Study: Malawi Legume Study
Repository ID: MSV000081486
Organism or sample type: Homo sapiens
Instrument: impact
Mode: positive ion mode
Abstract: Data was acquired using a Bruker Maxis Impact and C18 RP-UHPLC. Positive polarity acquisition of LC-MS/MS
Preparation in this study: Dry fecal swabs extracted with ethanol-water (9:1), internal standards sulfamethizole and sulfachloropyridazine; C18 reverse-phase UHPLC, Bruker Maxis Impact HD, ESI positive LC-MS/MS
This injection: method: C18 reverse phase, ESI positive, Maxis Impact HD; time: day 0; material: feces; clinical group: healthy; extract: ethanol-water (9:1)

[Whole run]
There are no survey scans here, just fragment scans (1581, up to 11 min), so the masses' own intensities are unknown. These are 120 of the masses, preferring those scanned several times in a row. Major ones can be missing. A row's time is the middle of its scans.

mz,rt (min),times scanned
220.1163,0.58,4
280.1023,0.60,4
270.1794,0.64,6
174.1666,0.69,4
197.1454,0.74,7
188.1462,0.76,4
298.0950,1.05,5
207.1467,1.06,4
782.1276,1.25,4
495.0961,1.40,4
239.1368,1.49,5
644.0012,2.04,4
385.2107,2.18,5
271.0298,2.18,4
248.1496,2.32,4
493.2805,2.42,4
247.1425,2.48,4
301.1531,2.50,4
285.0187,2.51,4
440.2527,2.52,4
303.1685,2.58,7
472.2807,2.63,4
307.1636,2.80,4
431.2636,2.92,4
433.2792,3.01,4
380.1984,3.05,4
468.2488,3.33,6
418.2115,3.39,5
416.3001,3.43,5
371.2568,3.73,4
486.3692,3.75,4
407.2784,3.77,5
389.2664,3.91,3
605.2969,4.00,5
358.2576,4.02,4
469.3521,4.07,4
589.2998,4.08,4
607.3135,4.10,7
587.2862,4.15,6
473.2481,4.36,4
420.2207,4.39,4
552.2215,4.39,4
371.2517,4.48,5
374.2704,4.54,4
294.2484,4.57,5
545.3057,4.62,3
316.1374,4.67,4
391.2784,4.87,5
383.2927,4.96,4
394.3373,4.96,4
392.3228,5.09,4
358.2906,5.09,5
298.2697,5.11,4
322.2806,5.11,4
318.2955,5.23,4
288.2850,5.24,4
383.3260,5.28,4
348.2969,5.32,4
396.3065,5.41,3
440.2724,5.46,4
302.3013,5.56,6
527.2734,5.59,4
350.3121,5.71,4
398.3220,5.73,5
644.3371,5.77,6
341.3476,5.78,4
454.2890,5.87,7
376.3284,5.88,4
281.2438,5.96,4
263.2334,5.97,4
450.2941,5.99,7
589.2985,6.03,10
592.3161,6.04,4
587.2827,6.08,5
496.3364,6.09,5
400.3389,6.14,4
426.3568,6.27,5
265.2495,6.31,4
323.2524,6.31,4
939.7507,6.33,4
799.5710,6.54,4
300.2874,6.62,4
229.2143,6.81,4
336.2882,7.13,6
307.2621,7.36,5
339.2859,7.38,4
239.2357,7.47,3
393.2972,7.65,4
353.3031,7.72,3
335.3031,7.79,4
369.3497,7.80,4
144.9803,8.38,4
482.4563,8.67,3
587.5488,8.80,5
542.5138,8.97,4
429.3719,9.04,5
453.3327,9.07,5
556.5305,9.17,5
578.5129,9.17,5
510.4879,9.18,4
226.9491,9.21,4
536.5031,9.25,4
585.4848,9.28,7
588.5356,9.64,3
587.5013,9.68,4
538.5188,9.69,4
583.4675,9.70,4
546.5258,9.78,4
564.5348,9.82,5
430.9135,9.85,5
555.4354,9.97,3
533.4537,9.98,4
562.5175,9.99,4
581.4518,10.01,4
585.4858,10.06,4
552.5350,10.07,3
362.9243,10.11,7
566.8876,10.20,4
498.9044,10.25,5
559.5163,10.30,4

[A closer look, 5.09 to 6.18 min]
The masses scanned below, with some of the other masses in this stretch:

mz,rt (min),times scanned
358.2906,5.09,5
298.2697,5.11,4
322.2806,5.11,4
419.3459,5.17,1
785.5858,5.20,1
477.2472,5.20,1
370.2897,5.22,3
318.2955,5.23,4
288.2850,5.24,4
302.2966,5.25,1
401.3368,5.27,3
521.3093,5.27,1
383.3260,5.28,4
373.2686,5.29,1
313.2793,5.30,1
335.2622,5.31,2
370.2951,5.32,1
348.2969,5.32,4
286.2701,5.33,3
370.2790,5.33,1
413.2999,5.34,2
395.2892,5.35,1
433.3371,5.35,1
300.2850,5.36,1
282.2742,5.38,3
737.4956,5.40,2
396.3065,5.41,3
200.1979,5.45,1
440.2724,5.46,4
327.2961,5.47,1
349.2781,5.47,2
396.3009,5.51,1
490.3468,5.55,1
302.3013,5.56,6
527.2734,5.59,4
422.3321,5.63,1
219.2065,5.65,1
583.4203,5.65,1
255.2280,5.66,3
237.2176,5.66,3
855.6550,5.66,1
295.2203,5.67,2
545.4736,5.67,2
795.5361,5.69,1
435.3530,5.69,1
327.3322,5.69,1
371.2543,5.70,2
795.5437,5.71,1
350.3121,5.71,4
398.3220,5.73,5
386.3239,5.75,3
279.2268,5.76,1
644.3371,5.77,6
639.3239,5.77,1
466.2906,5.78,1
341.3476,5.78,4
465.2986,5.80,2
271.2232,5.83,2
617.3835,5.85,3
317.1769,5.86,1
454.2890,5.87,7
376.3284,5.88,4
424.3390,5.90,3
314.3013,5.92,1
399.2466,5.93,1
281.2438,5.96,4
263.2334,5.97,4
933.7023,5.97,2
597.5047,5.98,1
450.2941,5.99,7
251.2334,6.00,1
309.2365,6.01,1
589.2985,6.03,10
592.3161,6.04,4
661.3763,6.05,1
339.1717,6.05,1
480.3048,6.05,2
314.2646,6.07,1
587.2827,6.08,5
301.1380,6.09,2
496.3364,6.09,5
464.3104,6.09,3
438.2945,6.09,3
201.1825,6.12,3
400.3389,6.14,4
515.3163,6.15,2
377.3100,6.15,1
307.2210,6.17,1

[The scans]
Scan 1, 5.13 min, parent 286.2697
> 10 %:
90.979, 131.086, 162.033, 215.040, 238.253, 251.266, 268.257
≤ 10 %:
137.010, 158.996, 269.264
Neutral losses: H2O to 268.257.

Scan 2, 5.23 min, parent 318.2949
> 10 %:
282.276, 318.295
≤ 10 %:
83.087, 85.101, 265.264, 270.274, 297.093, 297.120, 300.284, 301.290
Neutral losses: H2O to 300.284. By mass alone: 85.101 C6H13+.

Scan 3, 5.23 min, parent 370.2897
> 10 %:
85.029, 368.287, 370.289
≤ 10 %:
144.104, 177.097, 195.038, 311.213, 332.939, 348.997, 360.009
By mass alone: 85.029 C4H5O2+.

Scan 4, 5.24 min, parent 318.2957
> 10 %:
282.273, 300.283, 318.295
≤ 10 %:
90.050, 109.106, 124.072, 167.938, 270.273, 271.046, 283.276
Neutral losses: H2O to 300.283, 2 H2O to 282.273.

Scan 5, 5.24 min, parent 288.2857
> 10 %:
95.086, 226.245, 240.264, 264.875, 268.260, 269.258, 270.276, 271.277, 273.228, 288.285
Unknown.

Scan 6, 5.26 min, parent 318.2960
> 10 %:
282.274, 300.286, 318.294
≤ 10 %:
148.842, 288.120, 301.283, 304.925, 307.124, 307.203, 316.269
Neutral losses: H2O to 300.286, 2 H2O to 282.274.

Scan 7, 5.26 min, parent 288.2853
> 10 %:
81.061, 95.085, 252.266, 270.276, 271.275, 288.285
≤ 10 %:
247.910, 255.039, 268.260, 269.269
No confident match or formula.

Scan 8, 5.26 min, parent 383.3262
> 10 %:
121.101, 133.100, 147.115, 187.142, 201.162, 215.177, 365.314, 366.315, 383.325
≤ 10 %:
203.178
Neutral losses: H2O to 365.314. By mass alone: 121.101 C9H13+.

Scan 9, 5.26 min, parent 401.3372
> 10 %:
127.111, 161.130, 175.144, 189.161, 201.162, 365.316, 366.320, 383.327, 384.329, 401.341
Neutral losses: H2O to 383.327, 2 H2O to 365.316. Best ion formula, uncertain: C22H45N2O4+. This scan alone may not settle the call. (p = 0.77)

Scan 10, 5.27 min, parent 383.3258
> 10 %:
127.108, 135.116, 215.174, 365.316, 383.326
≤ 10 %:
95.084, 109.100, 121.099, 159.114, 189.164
Not annotated.

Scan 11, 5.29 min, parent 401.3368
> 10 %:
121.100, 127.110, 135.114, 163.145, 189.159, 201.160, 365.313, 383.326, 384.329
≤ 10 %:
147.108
Neutral losses: H2O to 383.326, 2 H2O to 365.313. Best ion formula, uncertain: C22H45N2O4+. This scan alone may not settle the call. (p = 0.78)

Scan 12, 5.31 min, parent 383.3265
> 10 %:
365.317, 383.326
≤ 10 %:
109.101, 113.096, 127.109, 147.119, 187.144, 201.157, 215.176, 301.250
By mass alone: 113.096 C7H13O+, 109.101 C8H13+.

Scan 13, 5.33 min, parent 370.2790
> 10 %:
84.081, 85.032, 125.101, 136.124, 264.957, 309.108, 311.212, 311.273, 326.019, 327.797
By mass alone: 84.081 C5H10N+. Possible markers: 84.081 (lysine or pipecolate immonium).

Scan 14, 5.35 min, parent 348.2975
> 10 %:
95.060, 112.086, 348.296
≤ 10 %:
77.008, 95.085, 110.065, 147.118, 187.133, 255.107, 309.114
By mass alone: 95.085 C7H11+, 95.060 C5H7N2+.

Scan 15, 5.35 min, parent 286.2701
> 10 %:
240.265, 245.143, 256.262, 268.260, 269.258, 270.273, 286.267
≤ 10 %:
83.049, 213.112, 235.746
Neutral losses: CH2O2 to 240.265.

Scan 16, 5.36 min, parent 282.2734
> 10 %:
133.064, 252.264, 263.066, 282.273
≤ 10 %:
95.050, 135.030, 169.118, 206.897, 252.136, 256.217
Not annotated.

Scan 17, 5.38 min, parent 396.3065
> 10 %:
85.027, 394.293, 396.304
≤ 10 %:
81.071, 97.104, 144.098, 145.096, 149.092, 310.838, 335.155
By mass alone: 145.096 C6H13N2O2+, 81.071 C6H9+.

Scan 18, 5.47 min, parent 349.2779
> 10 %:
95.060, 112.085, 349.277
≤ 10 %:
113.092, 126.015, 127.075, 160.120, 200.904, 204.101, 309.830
By mass alone: 95.060 C5H7N2+.

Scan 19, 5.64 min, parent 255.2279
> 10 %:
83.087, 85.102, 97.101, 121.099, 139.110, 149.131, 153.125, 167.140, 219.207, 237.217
Neutral losses: H2O to 237.217, 2 H2O to 219.207.

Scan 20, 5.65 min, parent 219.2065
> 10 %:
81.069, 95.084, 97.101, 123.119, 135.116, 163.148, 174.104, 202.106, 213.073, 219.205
By mass alone: 97.101 C7H13+.

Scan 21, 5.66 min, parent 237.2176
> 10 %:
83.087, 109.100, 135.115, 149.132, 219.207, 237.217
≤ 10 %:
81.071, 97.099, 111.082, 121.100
Neutral losses: H2O to 219.207.

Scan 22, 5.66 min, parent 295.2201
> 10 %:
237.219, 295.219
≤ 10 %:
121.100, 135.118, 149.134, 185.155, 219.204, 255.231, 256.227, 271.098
Not annotated.

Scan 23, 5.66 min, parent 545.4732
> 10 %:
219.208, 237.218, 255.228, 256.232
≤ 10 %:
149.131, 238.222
Best ion formula, uncertain: C32H65O6+. This scan alone may not settle the call. Much of the strong signal is not assigned to this ion.

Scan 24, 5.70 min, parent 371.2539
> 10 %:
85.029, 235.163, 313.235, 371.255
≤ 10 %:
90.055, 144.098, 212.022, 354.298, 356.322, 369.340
By mass alone: 90.055 C3H8NO2+, 85.029 C4H5O2+. Candidate ion formulas, none certain: C19H35N2O5+ 0.13.

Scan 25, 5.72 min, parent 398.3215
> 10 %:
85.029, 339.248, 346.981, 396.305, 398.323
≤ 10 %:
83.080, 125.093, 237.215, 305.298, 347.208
Neutral losses: C3H9N to 339.248. By mass alone: 85.029 C4H5O2+.

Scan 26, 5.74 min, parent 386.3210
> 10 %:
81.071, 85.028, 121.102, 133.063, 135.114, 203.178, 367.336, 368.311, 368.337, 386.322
Neutral losses: H2O to 368.311. By mass alone: 85.028 C4H5O2+.

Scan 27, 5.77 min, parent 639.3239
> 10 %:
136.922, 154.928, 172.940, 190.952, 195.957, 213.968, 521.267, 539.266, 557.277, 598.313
Unassigned.

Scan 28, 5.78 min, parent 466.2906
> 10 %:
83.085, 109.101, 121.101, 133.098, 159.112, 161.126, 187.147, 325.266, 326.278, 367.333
Ion formula C22H45NO7P+; adduct and structure open. This scan alone may not settle the call.

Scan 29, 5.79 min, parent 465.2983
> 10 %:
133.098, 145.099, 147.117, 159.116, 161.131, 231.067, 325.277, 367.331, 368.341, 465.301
By mass alone: 147.117 C11H15+.

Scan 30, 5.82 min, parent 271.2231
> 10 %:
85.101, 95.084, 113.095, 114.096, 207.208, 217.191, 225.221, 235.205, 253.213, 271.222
Neutral losses: H2O to 253.213, 3 H2O to 217.191.

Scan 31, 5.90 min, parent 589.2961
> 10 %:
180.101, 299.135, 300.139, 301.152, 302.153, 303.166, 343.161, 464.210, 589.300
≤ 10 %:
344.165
Tentatively C=CC1=C(C)C(Cc2[nH]c(Cc3[nH]c(C=C4NC(=O)C(C)=C4CC)c(C)c3CCC(=O)O)c(CCC(=O)O)c2C)NC1=O or a related isomer (C33H40N4O6, [M+H]+). (p = 0.50) Class: Tetrapyrroles and derivatives.

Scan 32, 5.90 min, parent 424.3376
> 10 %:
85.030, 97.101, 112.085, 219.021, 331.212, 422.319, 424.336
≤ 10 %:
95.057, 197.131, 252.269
By mass alone: 97.101 C7H13+.

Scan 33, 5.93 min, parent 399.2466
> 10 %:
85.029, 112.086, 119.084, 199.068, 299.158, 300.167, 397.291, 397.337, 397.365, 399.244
By mass alone: 85.029 C4H5O2+.

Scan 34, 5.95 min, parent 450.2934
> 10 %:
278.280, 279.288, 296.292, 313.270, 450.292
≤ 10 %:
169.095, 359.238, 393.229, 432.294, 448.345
Not annotated.

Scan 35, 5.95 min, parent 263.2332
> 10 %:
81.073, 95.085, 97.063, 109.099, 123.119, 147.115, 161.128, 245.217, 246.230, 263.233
Best ion formula, uncertain: C16H32NaO+. This scan alone may not settle the call.

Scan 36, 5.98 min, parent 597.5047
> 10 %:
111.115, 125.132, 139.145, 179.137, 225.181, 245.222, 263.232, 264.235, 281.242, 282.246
Best ion formula, uncertain: C36H69O6+. This scan alone may not settle the call. Much of the strong signal is not assigned to this ion.

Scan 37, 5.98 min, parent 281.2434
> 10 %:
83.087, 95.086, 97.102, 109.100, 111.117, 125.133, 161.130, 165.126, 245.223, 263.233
Neutral losses: H2O to 263.233, 2 H2O to 245.223.

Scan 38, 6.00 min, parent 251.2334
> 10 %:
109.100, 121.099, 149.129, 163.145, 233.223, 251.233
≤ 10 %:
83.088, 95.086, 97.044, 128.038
Neutral losses: H2O to 233.223.

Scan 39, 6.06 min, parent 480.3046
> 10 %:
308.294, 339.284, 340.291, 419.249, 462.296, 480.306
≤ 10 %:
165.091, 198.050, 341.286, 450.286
Neutral losses: C2H8NO4P to 339.284. Ion formula C23H47NO7P+; adduct and structure open. This scan alone may not settle the call.

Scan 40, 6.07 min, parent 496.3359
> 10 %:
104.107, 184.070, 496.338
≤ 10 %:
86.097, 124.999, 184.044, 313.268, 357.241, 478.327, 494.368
Ion formula C24H51NO7P+; adduct and structure open. This scan alone may not settle the call.

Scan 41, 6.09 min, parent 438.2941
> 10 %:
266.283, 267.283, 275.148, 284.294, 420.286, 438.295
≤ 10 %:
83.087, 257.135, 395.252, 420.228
Candidate ion formulas, none certain: C23H40N3O5+ 0.17.

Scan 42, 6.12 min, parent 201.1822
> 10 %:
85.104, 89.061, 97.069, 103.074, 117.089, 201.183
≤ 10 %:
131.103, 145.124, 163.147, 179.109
Unassigned.

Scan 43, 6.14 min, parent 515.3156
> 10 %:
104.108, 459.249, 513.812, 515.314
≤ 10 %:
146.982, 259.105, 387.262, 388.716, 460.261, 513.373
Neutral losses: C4H8 to 459.249. By mass alone: 104.108 C5H14NO+. Possible markers: 104.108 (choline).

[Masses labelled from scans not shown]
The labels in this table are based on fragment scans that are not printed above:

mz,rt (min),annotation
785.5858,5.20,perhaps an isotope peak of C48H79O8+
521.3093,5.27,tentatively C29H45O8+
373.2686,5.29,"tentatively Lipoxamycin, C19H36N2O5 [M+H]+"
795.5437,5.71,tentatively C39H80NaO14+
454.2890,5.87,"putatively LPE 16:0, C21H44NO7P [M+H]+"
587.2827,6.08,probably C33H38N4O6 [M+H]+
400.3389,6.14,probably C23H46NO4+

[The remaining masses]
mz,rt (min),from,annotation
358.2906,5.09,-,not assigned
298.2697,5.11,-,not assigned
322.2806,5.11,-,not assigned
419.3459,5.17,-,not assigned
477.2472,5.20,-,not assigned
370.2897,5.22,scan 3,not assigned
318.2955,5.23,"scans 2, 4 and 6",not assigned
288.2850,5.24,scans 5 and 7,not assigned
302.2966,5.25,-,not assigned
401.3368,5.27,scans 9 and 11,tentatively C22H45N2O4+
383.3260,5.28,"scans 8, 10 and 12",not assigned
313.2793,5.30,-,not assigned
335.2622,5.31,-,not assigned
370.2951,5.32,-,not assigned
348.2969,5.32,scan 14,not assigned
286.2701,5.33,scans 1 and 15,not assigned
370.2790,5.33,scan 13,not assigned
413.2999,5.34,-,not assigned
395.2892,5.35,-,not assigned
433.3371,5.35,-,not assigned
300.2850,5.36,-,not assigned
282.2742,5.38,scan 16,not assigned
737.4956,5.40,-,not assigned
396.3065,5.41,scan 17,not assigned
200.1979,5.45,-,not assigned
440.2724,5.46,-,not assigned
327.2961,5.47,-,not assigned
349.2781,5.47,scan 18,not assigned
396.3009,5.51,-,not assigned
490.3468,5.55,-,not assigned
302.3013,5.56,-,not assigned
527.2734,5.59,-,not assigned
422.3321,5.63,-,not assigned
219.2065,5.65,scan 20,not assigned
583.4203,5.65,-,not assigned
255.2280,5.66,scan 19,not assigned
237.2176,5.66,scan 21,not assigned
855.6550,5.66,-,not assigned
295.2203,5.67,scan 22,not assigned
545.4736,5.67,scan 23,tentatively C32H65O6+ (the spectrum may be mixed)
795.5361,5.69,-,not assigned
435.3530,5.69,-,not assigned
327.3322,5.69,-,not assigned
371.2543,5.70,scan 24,not assigned
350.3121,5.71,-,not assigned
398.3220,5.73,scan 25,not assigned
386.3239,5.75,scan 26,not assigned
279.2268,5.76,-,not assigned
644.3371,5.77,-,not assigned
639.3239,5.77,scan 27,not assigned
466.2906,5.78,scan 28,probably C22H45NO7P+
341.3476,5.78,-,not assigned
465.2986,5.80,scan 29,not assigned
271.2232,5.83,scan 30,not assigned
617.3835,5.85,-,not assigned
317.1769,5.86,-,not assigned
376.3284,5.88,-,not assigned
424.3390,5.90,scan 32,not assigned
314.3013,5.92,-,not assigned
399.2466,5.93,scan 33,not assigned
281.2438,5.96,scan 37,not assigned
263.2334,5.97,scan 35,tentatively C16H32NaO+
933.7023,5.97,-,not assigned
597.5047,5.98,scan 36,tentatively C36H69O6+ (the spectrum may be mixed)
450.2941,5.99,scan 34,not assigned
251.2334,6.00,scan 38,not assigned
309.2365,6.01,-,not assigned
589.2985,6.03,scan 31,"tentatively C=CC1=C(C)C(Cc2[nH]c(Cc3[nH]c(C=C4NC(=O)C(C)=C4CC)c(C)c3CCC(=O)O)c(CCC(=O)O)c2C)NC1=O or an isomer, C33H40N4O6 [M+H]+"
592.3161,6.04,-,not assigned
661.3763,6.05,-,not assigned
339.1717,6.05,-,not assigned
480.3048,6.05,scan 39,probably C23H47NO7P+
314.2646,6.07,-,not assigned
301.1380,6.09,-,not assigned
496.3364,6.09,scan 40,probably C24H51NO7P+
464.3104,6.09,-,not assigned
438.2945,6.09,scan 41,not assigned
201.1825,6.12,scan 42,not assigned
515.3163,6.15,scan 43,not assigned
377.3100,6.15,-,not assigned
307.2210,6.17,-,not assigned